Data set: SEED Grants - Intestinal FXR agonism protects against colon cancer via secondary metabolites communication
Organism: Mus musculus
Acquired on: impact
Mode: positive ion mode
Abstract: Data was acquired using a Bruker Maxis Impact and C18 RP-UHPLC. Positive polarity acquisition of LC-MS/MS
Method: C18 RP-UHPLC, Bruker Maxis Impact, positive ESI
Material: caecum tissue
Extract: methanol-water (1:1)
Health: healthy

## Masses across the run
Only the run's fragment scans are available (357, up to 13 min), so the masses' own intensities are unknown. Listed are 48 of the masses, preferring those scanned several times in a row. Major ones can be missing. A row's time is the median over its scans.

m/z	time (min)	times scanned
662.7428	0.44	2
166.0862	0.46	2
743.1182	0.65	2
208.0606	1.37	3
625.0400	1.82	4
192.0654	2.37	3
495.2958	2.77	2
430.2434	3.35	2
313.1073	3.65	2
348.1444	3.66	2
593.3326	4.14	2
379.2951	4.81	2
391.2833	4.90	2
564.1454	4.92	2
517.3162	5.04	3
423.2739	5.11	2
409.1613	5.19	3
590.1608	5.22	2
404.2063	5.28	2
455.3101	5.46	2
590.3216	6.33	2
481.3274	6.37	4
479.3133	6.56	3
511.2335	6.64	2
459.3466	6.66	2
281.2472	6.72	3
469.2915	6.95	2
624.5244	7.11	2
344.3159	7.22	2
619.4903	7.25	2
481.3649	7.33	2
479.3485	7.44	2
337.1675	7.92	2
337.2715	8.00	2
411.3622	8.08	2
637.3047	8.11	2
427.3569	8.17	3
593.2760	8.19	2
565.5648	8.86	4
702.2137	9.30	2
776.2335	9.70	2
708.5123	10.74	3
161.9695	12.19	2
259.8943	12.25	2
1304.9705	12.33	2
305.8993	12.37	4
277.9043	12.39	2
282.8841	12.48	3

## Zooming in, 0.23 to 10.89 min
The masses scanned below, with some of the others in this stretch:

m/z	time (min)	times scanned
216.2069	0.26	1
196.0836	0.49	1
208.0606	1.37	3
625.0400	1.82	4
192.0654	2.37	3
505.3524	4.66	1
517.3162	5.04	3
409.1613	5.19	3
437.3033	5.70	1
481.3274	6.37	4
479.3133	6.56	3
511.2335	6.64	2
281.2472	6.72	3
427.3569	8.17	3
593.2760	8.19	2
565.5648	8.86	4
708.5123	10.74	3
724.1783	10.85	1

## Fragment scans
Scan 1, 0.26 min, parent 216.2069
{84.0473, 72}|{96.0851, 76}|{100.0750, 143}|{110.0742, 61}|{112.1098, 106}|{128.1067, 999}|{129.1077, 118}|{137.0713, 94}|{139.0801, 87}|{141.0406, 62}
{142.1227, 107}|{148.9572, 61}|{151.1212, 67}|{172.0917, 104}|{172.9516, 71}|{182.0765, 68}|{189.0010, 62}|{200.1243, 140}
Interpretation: Ion C11H26N3O+, likely [M+H]+ of C11H25N3O; structure open. (p = 0.76).
Possible structures for C11H25N3O [M+H]+ (probability):
  CCCC(=O)NCCCNCCCCN (in silico) 0.11
  CCCC(=O)NCCCCNCCCN (in silico) 0.03
  other 0.86

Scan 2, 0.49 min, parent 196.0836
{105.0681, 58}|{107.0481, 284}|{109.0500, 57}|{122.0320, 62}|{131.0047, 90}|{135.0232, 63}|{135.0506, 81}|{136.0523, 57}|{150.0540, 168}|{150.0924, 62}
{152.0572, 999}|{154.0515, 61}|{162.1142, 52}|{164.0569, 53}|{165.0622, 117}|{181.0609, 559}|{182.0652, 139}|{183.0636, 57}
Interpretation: Ion formula probably C7H10N5O2+. The call may need more than this one scan. (p = 0.72)

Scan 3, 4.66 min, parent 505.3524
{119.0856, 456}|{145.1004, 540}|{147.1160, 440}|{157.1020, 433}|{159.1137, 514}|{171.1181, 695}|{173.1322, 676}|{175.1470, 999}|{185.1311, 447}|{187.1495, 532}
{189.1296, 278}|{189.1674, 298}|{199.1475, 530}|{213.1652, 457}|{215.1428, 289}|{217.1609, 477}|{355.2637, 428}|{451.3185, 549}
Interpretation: Composition C30H49O6+; not identified further.

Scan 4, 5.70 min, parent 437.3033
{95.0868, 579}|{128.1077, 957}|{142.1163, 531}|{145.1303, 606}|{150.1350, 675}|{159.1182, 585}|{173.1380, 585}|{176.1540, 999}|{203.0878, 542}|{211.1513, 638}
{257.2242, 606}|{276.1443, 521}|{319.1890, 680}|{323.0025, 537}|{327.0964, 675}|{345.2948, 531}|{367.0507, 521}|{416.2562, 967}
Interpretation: Ion formula probably C29H41O3+. This scan alone may not settle the call.

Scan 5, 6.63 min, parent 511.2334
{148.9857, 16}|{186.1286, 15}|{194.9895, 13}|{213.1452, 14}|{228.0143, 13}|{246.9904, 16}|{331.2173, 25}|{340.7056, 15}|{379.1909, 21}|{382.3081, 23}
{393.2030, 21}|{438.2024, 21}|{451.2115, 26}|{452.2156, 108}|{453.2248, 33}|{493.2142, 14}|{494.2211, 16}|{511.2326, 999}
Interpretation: Losses from the precursor: C2H4O2 to 451.2115, C5H8O4 to 379.1909.

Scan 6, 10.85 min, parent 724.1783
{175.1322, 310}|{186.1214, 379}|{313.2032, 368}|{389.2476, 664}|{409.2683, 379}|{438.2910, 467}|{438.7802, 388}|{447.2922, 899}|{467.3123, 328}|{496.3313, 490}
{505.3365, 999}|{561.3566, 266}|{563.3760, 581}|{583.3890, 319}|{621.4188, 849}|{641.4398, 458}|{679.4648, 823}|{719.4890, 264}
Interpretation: Unknown.

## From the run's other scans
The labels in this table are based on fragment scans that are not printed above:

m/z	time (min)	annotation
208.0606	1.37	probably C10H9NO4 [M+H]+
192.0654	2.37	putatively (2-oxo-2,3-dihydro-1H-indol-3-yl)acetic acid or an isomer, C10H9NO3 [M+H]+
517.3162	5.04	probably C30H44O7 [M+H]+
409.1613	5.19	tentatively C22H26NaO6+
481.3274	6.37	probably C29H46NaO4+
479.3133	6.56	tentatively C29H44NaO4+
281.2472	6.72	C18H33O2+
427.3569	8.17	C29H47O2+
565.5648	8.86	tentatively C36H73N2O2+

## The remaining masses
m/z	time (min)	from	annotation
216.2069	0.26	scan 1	probably C11H25N3O [M+H]+
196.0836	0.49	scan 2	tentatively C7H10N5O2+
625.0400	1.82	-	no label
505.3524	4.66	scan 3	probably C30H49O6+
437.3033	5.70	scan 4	tentatively C29H41O3+
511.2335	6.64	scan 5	no label
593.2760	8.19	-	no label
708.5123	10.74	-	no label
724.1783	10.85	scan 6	no label